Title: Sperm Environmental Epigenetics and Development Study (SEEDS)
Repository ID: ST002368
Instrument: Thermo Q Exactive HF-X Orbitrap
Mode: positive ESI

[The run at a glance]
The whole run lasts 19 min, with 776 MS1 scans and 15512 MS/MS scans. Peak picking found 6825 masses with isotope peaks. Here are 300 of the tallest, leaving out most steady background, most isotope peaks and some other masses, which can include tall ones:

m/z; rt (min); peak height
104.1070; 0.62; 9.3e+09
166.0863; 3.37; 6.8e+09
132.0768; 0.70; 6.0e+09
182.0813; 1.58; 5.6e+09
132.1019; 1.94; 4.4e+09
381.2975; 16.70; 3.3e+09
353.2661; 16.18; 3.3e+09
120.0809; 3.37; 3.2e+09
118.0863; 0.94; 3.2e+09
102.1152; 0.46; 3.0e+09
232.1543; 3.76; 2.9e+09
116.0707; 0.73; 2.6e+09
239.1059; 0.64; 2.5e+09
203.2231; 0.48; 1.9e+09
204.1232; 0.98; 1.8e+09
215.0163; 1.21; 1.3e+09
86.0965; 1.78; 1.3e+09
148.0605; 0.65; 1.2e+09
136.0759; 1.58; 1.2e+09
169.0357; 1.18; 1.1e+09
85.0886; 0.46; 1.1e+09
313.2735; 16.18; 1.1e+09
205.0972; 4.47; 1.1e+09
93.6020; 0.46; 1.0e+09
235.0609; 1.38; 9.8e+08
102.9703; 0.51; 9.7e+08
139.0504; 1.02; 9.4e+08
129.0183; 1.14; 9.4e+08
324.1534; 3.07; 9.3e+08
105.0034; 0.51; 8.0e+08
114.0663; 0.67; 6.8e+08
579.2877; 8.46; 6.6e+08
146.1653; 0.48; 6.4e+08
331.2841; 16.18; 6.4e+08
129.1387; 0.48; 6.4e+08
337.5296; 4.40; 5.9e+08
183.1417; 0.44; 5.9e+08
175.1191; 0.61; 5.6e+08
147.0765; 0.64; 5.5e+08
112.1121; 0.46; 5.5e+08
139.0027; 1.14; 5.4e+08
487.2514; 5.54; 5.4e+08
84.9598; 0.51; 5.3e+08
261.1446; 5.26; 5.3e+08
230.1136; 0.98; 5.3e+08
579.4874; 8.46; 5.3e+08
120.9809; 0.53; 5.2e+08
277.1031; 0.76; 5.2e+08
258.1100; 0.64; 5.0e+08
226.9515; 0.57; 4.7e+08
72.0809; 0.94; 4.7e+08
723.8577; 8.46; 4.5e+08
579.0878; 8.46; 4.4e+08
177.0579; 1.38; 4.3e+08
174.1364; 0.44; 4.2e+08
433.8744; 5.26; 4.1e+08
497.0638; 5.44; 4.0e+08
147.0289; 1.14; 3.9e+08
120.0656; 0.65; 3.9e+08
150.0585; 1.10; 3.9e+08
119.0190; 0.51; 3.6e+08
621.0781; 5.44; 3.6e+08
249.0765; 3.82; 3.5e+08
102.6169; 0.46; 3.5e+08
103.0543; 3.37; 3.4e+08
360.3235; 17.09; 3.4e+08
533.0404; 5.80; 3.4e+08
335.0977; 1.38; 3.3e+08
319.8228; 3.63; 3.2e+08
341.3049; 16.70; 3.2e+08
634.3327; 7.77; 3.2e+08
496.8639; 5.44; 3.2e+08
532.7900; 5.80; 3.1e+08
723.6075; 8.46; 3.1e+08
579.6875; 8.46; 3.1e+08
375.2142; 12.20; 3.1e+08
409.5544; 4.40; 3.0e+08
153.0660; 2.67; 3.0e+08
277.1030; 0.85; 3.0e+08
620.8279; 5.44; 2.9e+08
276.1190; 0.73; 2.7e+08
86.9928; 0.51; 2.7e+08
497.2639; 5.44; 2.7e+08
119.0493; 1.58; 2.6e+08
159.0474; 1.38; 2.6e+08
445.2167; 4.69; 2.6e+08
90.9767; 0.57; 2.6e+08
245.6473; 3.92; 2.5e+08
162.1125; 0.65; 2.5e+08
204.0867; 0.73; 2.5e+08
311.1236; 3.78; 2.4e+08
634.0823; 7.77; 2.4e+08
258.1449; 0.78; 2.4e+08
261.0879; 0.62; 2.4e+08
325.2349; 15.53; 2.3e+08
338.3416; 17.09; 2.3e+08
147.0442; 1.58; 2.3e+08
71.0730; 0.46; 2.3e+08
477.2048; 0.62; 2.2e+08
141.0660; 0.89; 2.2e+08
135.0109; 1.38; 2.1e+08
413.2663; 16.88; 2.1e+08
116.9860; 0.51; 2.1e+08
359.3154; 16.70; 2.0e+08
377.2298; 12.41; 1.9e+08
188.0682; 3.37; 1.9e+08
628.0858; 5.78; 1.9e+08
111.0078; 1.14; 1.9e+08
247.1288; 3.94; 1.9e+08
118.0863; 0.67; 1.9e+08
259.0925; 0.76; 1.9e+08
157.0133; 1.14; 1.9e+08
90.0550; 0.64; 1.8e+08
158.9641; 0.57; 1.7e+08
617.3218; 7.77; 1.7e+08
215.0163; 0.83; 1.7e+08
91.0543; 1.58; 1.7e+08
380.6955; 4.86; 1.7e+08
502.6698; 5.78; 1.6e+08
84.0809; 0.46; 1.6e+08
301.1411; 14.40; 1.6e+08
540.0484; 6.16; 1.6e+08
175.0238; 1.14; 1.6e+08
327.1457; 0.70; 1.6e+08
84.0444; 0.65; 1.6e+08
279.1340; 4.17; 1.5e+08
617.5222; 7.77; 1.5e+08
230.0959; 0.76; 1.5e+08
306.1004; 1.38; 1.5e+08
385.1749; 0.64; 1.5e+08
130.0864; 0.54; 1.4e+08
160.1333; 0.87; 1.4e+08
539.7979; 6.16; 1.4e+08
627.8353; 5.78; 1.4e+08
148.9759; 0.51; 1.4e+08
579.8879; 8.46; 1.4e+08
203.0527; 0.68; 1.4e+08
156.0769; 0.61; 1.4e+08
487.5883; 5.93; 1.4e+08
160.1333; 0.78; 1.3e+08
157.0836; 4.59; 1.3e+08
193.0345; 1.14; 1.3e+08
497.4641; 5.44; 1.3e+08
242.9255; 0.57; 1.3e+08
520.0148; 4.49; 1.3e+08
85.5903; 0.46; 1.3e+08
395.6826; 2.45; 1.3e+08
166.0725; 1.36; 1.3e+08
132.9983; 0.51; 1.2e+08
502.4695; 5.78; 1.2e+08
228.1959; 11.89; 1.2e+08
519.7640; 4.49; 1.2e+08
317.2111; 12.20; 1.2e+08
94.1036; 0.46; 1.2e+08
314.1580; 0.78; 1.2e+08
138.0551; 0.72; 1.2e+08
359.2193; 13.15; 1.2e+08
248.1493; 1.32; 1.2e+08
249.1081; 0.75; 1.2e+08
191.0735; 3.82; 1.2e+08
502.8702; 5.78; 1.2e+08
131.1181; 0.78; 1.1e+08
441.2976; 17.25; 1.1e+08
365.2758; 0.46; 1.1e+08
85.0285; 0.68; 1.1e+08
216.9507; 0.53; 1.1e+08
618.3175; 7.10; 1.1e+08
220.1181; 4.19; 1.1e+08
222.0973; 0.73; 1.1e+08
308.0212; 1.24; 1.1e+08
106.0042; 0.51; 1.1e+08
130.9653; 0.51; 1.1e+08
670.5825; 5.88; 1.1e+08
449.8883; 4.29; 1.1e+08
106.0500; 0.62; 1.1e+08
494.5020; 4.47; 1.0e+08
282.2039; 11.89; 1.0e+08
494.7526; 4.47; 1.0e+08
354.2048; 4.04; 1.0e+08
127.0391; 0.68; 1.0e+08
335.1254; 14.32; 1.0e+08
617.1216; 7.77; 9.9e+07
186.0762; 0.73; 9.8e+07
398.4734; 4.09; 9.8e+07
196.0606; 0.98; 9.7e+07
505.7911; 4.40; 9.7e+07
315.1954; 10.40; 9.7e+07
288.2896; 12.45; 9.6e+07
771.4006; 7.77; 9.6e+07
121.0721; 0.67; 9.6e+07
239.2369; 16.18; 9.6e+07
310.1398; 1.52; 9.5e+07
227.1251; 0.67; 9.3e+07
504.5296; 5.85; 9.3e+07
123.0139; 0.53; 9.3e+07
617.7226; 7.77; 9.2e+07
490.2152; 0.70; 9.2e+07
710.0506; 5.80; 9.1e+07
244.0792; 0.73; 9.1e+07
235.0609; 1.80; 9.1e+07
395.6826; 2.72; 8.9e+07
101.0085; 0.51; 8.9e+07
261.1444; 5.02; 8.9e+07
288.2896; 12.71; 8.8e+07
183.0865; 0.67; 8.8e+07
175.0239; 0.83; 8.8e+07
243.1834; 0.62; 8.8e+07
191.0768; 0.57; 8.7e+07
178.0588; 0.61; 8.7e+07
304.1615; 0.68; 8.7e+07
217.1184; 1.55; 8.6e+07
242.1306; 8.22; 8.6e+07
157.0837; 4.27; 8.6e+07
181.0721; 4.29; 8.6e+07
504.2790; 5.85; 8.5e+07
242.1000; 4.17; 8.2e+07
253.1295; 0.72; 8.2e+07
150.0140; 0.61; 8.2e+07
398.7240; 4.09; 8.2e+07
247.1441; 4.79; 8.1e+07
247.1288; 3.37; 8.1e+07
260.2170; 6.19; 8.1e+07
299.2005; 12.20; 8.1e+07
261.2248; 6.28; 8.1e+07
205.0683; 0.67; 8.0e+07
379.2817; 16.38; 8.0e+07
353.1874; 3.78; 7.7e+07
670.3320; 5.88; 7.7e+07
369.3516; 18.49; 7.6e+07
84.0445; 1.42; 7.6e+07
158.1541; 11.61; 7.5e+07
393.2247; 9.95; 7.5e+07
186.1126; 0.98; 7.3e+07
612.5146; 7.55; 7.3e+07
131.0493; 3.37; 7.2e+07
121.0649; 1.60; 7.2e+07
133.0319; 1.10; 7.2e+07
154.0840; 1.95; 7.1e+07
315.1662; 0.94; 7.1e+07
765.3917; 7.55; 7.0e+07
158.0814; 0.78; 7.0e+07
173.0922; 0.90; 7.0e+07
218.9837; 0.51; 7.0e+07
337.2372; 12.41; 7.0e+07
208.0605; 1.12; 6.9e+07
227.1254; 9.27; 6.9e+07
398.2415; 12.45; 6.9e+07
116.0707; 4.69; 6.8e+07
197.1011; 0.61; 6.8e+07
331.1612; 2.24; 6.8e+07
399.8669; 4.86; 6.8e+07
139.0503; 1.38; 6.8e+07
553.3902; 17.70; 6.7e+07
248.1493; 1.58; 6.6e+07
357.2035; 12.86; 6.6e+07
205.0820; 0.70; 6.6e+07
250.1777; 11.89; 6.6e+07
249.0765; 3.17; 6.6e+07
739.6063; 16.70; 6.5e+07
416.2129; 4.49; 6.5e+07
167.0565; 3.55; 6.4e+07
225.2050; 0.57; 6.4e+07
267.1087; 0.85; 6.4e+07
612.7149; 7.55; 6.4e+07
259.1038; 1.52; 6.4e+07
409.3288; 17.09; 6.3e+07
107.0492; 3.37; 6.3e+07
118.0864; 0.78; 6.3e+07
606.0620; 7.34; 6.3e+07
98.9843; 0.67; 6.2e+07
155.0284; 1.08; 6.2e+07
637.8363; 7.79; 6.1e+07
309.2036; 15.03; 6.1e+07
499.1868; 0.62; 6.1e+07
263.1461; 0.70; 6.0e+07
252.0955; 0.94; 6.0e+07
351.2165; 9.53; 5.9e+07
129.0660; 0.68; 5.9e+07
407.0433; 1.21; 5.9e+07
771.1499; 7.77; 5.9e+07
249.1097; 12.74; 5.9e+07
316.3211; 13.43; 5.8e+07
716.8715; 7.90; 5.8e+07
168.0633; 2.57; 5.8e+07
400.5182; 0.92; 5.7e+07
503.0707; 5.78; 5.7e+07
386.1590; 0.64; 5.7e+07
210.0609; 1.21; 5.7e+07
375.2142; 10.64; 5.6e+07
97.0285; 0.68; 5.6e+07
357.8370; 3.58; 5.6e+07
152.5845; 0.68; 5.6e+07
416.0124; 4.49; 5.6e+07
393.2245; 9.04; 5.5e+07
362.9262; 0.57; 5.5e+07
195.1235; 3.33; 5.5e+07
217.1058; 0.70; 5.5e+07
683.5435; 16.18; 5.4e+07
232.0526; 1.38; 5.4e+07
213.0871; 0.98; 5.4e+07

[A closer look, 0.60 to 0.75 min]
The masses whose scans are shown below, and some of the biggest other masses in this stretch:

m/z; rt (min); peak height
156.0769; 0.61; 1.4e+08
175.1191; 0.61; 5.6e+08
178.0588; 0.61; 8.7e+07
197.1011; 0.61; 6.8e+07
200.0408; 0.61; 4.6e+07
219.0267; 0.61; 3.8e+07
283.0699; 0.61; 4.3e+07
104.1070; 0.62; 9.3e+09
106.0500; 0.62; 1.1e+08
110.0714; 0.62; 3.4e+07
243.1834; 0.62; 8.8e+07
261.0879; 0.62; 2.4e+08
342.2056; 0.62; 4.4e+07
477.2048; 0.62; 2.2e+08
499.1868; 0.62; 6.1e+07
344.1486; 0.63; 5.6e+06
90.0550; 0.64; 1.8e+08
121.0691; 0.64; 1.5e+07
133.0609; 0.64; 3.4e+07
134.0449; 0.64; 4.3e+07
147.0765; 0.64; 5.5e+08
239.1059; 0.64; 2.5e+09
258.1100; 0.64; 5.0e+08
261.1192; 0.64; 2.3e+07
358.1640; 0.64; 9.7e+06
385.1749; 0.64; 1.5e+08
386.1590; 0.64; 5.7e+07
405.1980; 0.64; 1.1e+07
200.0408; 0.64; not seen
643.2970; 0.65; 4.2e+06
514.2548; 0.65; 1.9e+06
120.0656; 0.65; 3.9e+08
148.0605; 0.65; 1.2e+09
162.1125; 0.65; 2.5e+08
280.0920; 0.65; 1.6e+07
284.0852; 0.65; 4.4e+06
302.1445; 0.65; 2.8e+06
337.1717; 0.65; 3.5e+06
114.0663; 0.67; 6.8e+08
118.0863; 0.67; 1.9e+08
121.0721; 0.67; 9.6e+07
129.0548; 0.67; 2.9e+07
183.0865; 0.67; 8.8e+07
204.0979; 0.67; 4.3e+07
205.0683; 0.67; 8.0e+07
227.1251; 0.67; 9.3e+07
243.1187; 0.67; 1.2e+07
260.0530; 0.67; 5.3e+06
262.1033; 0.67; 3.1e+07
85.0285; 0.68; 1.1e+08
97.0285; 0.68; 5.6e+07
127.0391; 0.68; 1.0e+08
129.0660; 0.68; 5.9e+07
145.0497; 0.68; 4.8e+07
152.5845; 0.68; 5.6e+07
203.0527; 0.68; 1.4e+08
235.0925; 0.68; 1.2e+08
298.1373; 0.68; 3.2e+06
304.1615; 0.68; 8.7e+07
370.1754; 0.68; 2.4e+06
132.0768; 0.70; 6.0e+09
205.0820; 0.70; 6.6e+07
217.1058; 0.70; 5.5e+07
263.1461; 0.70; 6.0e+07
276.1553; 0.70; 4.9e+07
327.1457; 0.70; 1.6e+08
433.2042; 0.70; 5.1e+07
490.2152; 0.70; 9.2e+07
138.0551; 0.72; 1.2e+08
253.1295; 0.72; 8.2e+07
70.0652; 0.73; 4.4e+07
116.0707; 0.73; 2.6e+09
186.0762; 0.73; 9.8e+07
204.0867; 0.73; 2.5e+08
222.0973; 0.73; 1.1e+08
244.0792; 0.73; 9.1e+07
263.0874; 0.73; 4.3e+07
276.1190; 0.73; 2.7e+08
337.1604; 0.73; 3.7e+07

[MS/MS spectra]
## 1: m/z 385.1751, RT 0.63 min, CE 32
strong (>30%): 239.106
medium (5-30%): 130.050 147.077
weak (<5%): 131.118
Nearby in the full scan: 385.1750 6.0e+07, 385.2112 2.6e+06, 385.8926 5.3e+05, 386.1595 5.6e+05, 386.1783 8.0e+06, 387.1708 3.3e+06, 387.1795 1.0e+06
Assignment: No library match. Formula candidates: C15H26N6O4P+ 0.24. Fragments with one fitting formula: 147.077 C5H11N2O3+, 130.050 C5H8NO3+.

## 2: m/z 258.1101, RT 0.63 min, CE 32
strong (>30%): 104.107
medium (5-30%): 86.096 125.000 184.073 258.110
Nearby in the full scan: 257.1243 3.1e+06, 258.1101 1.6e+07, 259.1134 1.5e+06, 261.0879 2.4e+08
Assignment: Level 2: Glycero-3-phosphocholine | C8H20NO6P | [M+H]+ | C[N+](C)(C)CCOP(=O)([O-])OCC(O)CO

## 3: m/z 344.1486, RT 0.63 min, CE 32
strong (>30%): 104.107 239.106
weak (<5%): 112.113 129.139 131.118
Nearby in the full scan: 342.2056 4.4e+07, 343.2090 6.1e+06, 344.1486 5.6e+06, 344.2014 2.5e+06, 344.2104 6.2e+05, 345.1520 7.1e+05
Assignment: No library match. No confident formula. Fragments with one fitting formula: 104.107 C5H14NO+.

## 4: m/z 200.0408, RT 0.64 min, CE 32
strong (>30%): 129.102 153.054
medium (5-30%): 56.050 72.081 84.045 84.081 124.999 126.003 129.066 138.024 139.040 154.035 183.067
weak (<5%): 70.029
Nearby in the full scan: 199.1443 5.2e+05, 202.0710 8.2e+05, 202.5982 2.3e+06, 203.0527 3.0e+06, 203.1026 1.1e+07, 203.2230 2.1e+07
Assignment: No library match. No confident formula. Fragments with one fitting formula: 129.066 C5H9N2O2+.

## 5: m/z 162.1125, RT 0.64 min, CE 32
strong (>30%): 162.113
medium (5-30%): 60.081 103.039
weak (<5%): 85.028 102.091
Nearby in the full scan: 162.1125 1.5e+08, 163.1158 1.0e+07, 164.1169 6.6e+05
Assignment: The ion is C7H16NO3+. Estimated probability 1.00.

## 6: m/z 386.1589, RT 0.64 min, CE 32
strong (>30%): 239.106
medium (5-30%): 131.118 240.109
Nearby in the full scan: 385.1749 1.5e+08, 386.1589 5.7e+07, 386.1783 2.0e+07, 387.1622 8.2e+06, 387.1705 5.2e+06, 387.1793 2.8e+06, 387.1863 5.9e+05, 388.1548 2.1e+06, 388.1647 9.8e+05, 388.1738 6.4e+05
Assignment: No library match. Formula candidates: C15H25N5O5P+ 0.33; C13H28N3O8S+ 0.11. Fragments with one fitting formula: 131.118 C6H15N2O+.

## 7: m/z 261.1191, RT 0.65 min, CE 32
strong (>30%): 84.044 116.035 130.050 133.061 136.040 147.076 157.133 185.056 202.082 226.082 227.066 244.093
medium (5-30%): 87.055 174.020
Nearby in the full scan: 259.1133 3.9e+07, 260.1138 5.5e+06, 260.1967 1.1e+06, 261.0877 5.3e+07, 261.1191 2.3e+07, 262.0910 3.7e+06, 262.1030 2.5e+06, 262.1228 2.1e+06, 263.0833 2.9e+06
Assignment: Ion C9H17N4O5+, likely [M+H]+ of C9H16N4O5; structure open. Estimated probability 0.95. Likely class: Carboxylic acids and derivatives.
Ranked candidates for C9H16N4O5 [M+H]+:
  Asn-Gln, NC(=O)CCC(NC(=O)C(N)CC(N)=O)C(=O)O: 0.11
  Glutaminyl-asparagine, NC(=O)CCC(N)C(=O)NC(CC(N)=O)C(=O)O: 0.06
  other: 0.83

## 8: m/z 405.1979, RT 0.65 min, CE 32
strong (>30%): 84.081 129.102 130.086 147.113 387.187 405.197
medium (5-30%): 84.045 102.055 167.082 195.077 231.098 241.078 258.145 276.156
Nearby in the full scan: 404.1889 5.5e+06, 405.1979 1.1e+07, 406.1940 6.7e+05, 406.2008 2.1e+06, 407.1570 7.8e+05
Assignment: The ion is C16H29N4O8+. Estimated probability 1.00. Likely class: Polypeptides.

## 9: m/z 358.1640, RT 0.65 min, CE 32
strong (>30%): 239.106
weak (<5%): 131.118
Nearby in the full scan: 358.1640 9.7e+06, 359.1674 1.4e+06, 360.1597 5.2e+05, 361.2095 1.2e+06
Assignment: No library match. No confident formula.

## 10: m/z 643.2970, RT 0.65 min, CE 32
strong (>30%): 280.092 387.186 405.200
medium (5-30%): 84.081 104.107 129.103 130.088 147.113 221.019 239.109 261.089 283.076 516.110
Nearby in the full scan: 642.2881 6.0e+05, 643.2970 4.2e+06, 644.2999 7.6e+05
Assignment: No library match. No confident formula. Fragments with one fitting formula: 147.113 C6H15N2O2+, 129.103 C6H13N2O+, 104.107 C5H14NO+, 84.081 C5H10N+.

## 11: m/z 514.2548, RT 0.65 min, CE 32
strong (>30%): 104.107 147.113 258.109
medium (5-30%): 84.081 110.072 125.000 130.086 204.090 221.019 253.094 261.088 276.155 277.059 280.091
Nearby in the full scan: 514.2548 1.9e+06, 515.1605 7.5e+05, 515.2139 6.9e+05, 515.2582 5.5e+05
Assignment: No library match. No confident formula. Fragments with one fitting formula: 147.113 C6H15N2O2+, 130.086 C6H12NO2+, 110.072 C5H8N3+, 104.107 C5H14NO+, 84.081 C5H10N+.

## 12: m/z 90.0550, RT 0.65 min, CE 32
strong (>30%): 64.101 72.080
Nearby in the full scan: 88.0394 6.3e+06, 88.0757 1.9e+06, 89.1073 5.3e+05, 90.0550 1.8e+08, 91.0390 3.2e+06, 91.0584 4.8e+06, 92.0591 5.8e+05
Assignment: The ion is C3H8NO2+. This scan alone may not settle the call. Some main peaks are unassigned, so the spectrum may be mixed.

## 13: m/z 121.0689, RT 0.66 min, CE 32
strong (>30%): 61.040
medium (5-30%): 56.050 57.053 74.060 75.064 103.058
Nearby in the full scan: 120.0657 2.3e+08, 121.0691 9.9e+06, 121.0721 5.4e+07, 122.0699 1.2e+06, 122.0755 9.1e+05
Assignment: The ion is C4H10NO3+. The selected precursor is its M+1 isotope peak. The spectrum may be mixed.

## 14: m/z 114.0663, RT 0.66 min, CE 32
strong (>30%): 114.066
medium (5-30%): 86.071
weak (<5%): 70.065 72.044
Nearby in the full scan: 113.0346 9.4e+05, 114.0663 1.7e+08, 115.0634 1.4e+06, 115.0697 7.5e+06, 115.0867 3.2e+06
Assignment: [M+H]+ of C4H7N3O; best candidate, uncertain: Creatinine, CN1CC(=O)NC1=N. Estimated probability 0.59.
Ranked candidates for C4H7N3O [M+H]+:
  Creatinine, CN1CC(=O)NC1=N: 0.59
  other: 0.41

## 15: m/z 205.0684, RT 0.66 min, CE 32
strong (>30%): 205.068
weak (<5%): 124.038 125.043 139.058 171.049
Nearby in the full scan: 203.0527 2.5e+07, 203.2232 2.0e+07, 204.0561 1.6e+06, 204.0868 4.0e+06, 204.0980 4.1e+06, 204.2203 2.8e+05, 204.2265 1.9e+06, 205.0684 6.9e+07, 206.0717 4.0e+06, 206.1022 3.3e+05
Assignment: The ion is C6H14NaO6+. Another ion of the same compound would help confirm this.

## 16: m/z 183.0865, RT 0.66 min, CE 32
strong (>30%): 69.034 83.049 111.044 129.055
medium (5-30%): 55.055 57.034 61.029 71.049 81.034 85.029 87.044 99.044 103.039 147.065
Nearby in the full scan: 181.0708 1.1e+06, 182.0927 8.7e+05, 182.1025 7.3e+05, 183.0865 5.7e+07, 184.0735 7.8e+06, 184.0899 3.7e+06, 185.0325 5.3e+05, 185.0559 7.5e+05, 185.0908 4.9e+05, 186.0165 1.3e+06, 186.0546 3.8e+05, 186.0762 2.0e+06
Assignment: [M+H]+ of C6H14O6. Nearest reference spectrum Mannitol, OC(C(O)CO)C(O)C(O)CO; the fit is partial, so an isomer is as likely. Regioisomers cannot be ruled out by MS2.

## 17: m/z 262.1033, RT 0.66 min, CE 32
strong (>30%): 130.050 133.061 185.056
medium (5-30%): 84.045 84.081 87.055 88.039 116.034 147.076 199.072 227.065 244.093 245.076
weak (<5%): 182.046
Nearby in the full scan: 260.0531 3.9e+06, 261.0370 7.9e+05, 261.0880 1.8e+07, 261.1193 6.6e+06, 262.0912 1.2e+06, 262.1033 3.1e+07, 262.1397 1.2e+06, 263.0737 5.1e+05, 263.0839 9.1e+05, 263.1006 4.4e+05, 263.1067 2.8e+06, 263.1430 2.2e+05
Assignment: [M+H]+ of C9H15N3O6; a weak lead is NC(=O)CCC(NC(=O)CC(N)C(=O)O)C(=O)O or something close to it. Estimated probability 0.51.
Ranked candidates for C9H15N3O6 [M+H]+:
  NC(=O)CCC(NC(=O)CC(N)C(=O)O)C(=O)O: 0.27
  aspartylglutamine, NC(=O)CCC(NC(=O)C(N)CC(=O)O)C(=O)O: 0.12
  gamma-Glutamylasparagine, NC(=O)CC(NC(=O)CCC(N)C(=O)O)C(=O)O: 0.06
  other: 0.55

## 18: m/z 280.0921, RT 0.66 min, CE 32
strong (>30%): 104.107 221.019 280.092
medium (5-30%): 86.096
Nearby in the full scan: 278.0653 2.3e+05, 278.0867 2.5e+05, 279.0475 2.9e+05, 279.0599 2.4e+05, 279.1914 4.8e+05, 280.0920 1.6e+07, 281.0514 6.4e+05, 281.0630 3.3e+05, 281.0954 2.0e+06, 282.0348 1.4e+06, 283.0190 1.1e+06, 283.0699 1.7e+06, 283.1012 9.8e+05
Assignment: Comes out with scan 2, and the two masses fit one molecule, C8H20NO6P, as [M+H]+ there and [M+Na]+ here. Likely Glycero-3-phosphocholine, C[N+](C)(C)CCOP(=O)([O-])OCC(O)CO (C8H20NO6P, [M+Na]+). Estimated probability 0.80. Likely class: Glycerophospholipids.
Ranked candidates for C8H20NO6P [M+Na]+:
  Glycero-3-phosphocholine, C[N+](C)(C)CCOP(=O)([O-])OCC(O)CO: 0.80
  other: 0.20

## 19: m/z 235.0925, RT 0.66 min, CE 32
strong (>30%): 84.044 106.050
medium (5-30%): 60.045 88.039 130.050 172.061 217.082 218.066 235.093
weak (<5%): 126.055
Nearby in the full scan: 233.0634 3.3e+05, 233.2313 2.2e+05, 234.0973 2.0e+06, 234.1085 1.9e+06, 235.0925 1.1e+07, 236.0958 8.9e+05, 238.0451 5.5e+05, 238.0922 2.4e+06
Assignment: Likely NC(CCC(=O)NC(CO)C(=O)O)C(=O)O (C8H14N2O6, [M+H]+). Estimated probability 0.77. Likely class: Carboxylic acids and derivatives.
Ranked candidates for C8H14N2O6 [M+H]+:
  NC(CCC(=O)NC(CO)C(=O)O)C(=O)O: 0.77
  other: 0.23

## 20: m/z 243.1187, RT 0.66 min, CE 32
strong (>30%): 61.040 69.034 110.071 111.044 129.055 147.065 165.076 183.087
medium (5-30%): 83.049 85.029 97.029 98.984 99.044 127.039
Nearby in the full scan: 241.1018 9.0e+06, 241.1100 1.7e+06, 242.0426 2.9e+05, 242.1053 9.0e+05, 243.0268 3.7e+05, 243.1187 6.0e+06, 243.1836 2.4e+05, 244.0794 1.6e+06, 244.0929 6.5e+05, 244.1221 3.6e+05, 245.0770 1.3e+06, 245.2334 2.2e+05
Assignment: Ion formula probably C7H19N2O7+. Estimated probability 0.53.

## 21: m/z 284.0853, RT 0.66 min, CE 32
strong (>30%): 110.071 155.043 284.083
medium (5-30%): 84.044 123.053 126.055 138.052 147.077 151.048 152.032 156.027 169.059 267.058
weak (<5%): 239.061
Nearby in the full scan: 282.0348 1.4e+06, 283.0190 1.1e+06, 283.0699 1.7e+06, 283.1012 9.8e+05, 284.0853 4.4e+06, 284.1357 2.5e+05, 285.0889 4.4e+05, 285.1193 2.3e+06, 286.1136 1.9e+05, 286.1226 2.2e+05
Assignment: Appears at about the same time as scan 17, and the two masses fit one molecule, C9H15N3O6, as [M+H]+ there and [M+Na]+ here. Without that clue: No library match. Formula candidates: C9H15N3NaO6+ 0.74. The first would be C9H15N3O6 as [M+Na]+. Precursor loses C5H7NO3 to 155.043. Fragments with one fitting formula: 147.077 C5H11N2O3+, 126.055 C6H8NO2+, 110.071 C5H8N3+, 84.044 C4H6NO+.

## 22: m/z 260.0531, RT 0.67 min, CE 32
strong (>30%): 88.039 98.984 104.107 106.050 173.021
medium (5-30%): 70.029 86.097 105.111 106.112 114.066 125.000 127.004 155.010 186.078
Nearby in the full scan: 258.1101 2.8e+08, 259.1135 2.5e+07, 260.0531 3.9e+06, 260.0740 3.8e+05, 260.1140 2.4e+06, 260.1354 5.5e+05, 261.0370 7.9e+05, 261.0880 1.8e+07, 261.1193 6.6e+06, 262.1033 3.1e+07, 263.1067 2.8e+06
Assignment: Likely glycero-3-phosphoserine, NC(COP(=O)(O)OCC(O)CO)C(=O)O (C6H14NO8P, [M+H]+). Estimated probability 0.74. Likely class: Glycerophospholipids.
Ranked candidates for C6H14NO8P [M+H]+:
  glycero-3-phosphoserine, NC(COP(=O)(O)OCC(O)CO)C(=O)O: 0.74
  NC(COP(=O)(O)OC(CO)CO)C(=O)O: 0.05
  other: 0.21

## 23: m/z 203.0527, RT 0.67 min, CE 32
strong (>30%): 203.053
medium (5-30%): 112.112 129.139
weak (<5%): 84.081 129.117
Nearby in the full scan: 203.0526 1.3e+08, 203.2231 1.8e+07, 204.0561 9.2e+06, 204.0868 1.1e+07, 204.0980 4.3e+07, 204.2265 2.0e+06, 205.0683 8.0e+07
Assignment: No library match. No confident formula.

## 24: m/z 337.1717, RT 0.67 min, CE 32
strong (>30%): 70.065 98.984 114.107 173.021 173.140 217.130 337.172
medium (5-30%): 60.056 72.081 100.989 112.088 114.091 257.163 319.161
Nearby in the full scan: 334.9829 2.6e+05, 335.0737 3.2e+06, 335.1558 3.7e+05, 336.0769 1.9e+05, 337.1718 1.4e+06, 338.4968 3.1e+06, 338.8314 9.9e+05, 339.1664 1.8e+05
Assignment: Ion formula probably C12H25N4O7+. Estimated probability 0.64.

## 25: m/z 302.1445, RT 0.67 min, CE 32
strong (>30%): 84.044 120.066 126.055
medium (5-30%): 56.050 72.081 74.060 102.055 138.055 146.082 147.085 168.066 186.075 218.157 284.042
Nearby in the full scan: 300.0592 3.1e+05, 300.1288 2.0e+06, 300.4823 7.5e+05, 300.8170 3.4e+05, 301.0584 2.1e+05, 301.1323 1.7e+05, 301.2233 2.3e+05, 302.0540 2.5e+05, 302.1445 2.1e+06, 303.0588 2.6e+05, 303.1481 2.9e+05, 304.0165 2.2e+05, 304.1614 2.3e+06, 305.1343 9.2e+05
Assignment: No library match. Formula candidates: C10H24NO9+ 0.76. Fragments with one fitting formula: 120.066 C4H10NO3+, 102.055 C4H8NO2+, 84.044 C4H6NO+, 74.060 C3H8NO+, 72.081 C4H10N+.

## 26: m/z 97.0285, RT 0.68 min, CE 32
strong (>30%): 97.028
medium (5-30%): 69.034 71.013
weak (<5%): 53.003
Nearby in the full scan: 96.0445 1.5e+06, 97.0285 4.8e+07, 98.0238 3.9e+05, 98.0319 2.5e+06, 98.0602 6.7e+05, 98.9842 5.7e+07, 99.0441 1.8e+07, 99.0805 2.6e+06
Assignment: Ion C5H5O2+, likely [M+H]+ of C5H4O2; structure open. Estimated probability 0.87.
Ranked candidates for C5H4O2 [M+H]+:
  4-Pyrone, O=c1ccocc1: 0.27
  2,5-dioxabicyclo[4.1.0]hepta-1(6),3-diene, C1=COC2=C(C2)O1: 0.05
  other: 0.68

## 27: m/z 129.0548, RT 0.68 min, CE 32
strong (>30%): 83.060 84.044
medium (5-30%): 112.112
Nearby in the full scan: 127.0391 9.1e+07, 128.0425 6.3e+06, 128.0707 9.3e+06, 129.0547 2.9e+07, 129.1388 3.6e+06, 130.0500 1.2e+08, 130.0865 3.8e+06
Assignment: Elutes with scan 16, whose fragments include this mass, so it may be a piece formed before the scan. Without that clue: The ion is C6H9O3+. This scan alone may not settle the call. Some main peaks are unassigned, so the spectrum may be mixed.

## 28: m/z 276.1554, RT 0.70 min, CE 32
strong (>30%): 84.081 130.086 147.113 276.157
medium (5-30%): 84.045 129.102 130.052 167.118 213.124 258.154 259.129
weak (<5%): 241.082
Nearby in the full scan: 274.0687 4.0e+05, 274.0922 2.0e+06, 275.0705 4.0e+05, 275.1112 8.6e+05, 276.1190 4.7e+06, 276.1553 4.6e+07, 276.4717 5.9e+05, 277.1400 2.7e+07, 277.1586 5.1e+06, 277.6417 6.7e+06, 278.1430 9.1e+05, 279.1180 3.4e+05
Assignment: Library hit: NC(CCCCNC(=O)CCC(N)C(=O)O)C(=O)O; C11H21N3O5; [M+H]+.

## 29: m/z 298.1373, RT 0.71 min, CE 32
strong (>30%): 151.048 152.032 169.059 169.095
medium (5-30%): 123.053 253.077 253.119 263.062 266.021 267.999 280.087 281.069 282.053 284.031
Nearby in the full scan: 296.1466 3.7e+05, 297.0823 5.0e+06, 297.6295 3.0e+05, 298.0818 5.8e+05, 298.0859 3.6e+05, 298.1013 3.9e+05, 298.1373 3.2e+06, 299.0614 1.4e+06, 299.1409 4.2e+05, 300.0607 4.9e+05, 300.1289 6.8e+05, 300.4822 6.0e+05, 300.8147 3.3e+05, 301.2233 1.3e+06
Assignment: Elutes with scan 28, and together they fit one molecule, C11H21N3O5, as [M+H]+ there and [M+Na]+ here. The ion is then C11H21N3NaO5+.

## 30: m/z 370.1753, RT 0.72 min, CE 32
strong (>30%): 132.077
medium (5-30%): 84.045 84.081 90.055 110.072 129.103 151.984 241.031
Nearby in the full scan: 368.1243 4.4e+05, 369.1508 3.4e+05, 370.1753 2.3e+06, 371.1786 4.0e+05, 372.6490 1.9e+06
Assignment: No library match. No confident formula. Fragments with one fitting formula: 129.103 C6H13N2O+, 110.072 C5H8N3+, 90.055 C3H8NO2+, 84.081 C5H10N+, 84.045 C4H6NO+.

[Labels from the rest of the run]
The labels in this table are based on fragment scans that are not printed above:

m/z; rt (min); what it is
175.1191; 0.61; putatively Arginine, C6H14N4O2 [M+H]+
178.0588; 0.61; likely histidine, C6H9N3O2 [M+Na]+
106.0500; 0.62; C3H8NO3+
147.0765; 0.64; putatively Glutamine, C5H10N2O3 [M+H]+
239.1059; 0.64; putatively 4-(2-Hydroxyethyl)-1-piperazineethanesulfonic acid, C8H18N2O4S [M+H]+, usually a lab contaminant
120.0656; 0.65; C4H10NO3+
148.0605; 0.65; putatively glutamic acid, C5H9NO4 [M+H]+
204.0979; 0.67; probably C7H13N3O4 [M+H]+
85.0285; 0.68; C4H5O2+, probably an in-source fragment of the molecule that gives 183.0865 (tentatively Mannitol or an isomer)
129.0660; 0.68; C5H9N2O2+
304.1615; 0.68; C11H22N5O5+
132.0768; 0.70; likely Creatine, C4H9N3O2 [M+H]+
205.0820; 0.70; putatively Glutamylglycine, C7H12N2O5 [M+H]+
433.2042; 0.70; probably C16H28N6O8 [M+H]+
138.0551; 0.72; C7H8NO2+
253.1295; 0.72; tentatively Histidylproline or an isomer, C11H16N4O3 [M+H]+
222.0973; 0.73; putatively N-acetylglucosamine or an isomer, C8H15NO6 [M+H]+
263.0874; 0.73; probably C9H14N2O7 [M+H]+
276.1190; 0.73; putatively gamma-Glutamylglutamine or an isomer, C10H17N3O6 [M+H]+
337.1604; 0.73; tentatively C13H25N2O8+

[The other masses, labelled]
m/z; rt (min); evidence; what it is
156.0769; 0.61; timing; probably [M+H]+ of the molecule that gives 178.0588 (likely histidine)
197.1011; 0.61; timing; probably [M+Na]+ of the molecule that gives 175.1191 (putatively Arginine)
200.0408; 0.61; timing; probably [M+2Na-H]+ of the molecule that gives 178.0588 (likely histidine)
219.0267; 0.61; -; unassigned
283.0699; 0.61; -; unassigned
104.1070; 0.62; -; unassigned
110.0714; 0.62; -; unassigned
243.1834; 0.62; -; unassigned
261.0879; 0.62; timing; probably [M+Na]+ of the molecule that gives 239.1059 (C8H18N2O4S), usually a lab contaminant
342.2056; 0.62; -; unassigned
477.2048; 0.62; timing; probably [2M+H]+ of the molecule that gives 239.1059 (C8H18N2O4S), usually a lab contaminant
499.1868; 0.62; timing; probably [2M+Na]+ of the molecule that gives 239.1059 (C8H18N2O4S), usually a lab contaminant
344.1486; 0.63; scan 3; unassigned
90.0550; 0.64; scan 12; probably C3H8NO2+ (the spectrum may be mixed)
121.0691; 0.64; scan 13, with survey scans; probably an isotope peak of 120.0656
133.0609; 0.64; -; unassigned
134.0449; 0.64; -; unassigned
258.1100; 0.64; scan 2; putatively Glycero-3-phosphocholine, C8H20NO6P [M+H]+
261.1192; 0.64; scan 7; probably C9H16N4O5 [M+H]+
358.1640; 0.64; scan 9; unassigned
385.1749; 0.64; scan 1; unassigned
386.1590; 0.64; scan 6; unassigned
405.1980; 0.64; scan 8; C16H29N4O8+
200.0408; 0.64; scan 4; unassigned
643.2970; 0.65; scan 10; unassigned
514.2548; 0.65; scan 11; unassigned
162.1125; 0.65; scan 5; C7H16NO3+
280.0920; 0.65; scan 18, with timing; probably [M+Na]+ of the molecule that gives 258.1100 (putatively Glycero-3-phosphocholine)
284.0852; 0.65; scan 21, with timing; probably [M+Na]+ of the molecule that gives 262.1033 (tentatively NC(=O)CCC(NC(=O)CC(N)C(=O)O)C(=O)O or an isomer)
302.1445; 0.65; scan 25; unassigned
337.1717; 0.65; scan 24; tentatively C12H25N4O7+
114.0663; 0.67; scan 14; tentatively Creatinine, C4H7N3O [M+H]+
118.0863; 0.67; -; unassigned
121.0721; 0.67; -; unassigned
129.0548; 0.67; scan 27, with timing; C6H9O3+, probably an in-source fragment of the molecule that gives 183.0865 (tentatively Mannitol or an isomer)
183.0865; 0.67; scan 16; tentatively Mannitol or an isomer, C6H14O6 [M+H]+
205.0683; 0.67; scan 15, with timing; probably [M+Na]+ of the molecule that gives 183.0865 (tentatively Mannitol or an isomer)
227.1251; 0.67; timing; probably [2M+H]+ of the molecule that gives 114.0663 (tentatively Creatinine)
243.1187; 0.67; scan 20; tentatively C7H19N2O7+
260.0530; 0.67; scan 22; likely glycero-3-phosphoserine, C6H14NO8P [M+H]+
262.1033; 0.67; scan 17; tentatively NC(=O)CCC(NC(=O)CC(N)C(=O)O)C(=O)O or an isomer, C9H15N3O6 [M+H]+
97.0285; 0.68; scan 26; probably C5H4O2 [M+H]+
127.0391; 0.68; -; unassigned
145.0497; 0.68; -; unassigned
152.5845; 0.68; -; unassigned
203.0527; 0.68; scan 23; unassigned
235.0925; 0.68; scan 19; likely NC(CCC(=O)NC(CO)C(=O)O)C(=O)O, C8H14N2O6 [M+H]+
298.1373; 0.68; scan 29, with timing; probably [M+Na]+ of the molecule that gives 276.1553 (putatively NC(CCCCNC(=O)CCC(N)C(=O)O)C(=O)O)
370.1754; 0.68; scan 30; unassigned
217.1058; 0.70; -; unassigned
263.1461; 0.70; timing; probably [2M+H]+ of the molecule that gives 132.0768 (likely Creatine)
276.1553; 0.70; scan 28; putatively NC(CCCCNC(=O)CCC(N)C(=O)O)C(=O)O, C11H21N3O5 [M+H]+
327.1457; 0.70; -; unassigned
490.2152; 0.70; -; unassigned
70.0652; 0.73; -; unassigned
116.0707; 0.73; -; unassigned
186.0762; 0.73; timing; probably [M+H-2H2O]+ of the molecule that gives 222.0973 (putatively N-acetylglucosamine or an isomer)
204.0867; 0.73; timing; probably [M+H-H2O]+ of the molecule that gives 222.0973 (putatively N-acetylglucosamine or an isomer)
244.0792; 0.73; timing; probably [M+Na]+ of the molecule that gives 222.0973 (putatively N-acetylglucosamine or an isomer)

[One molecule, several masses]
- At 0.61 min, 2 masses probably come from one molecule, putatively Arginine (C6H14N4O2): 175.1191 [M+H]+ and 197.1011 [M+Na]+.
- At 0.61 min, 3 masses probably come from one molecule, likely histidine (C6H9N3O2): 178.0588 [M+Na]+, 156.0769 [M+H]+ and 200.0408 [M+2Na-H]+.
- At 0.64 min, 2 masses probably come from one molecule, putatively Glycero-3-phosphocholine (C8H20NO6P): 258.1100 [M+H]+ and 280.0920 [M+Na]+.
- At 0.64 min, 4 masses probably come from one molecule, putatively 4-(2-Hydroxyethyl)-1-piperazineethanesulfonic acid (C8H18N2O4S), usually a lab contaminant: 239.1059 [M+H]+, 261.0879 [M+Na]+, 477.2048 [2M+H]+ and 499.1868 [2M+Na]+.
- At 0.67 min, 2 masses probably come from one molecule, tentatively Creatinine (C4H7N3O): 114.0663 [M+H]+ and 227.1251 [2M+H]+.
- At 0.67 min, 4 masses probably come from one molecule, tentatively Mannitol or an isomer (C6H14O6): 183.0865 [M+H]+, 205.0683 [M+Na]+, 85.0285 fragment and 129.0548 fragment.
- At 0.67 min, 2 masses probably come from one molecule, tentatively NC(=O)CCC(NC(=O)CC(N)C(=O)O)C(=O)O or an isomer (C9H15N3O6): 262.1033 [M+H]+ and 284.0852 [M+Na]+.
- At 0.70 min, 2 masses probably come from one molecule, putatively NC(CCCCNC(=O)CCC(N)C(=O)O)C(=O)O (C11H21N3O5): 276.1553 [M+H]+ and 298.1373 [M+Na]+.
- At 0.70 min, 2 masses probably come from one molecule, likely Creatine (C4H9N3O2): 132.0768 [M+H]+ and 263.1461 [2M+H]+.
- At 0.73 min, 4 masses probably come from one molecule, putatively N-acetylglucosamine or an isomer (C8H15NO6): 222.0973 [M+H]+, 244.0792 [M+Na]+, 204.0867 [M+H-H2O]+ and 186.0762 [M+H-2H2O]+.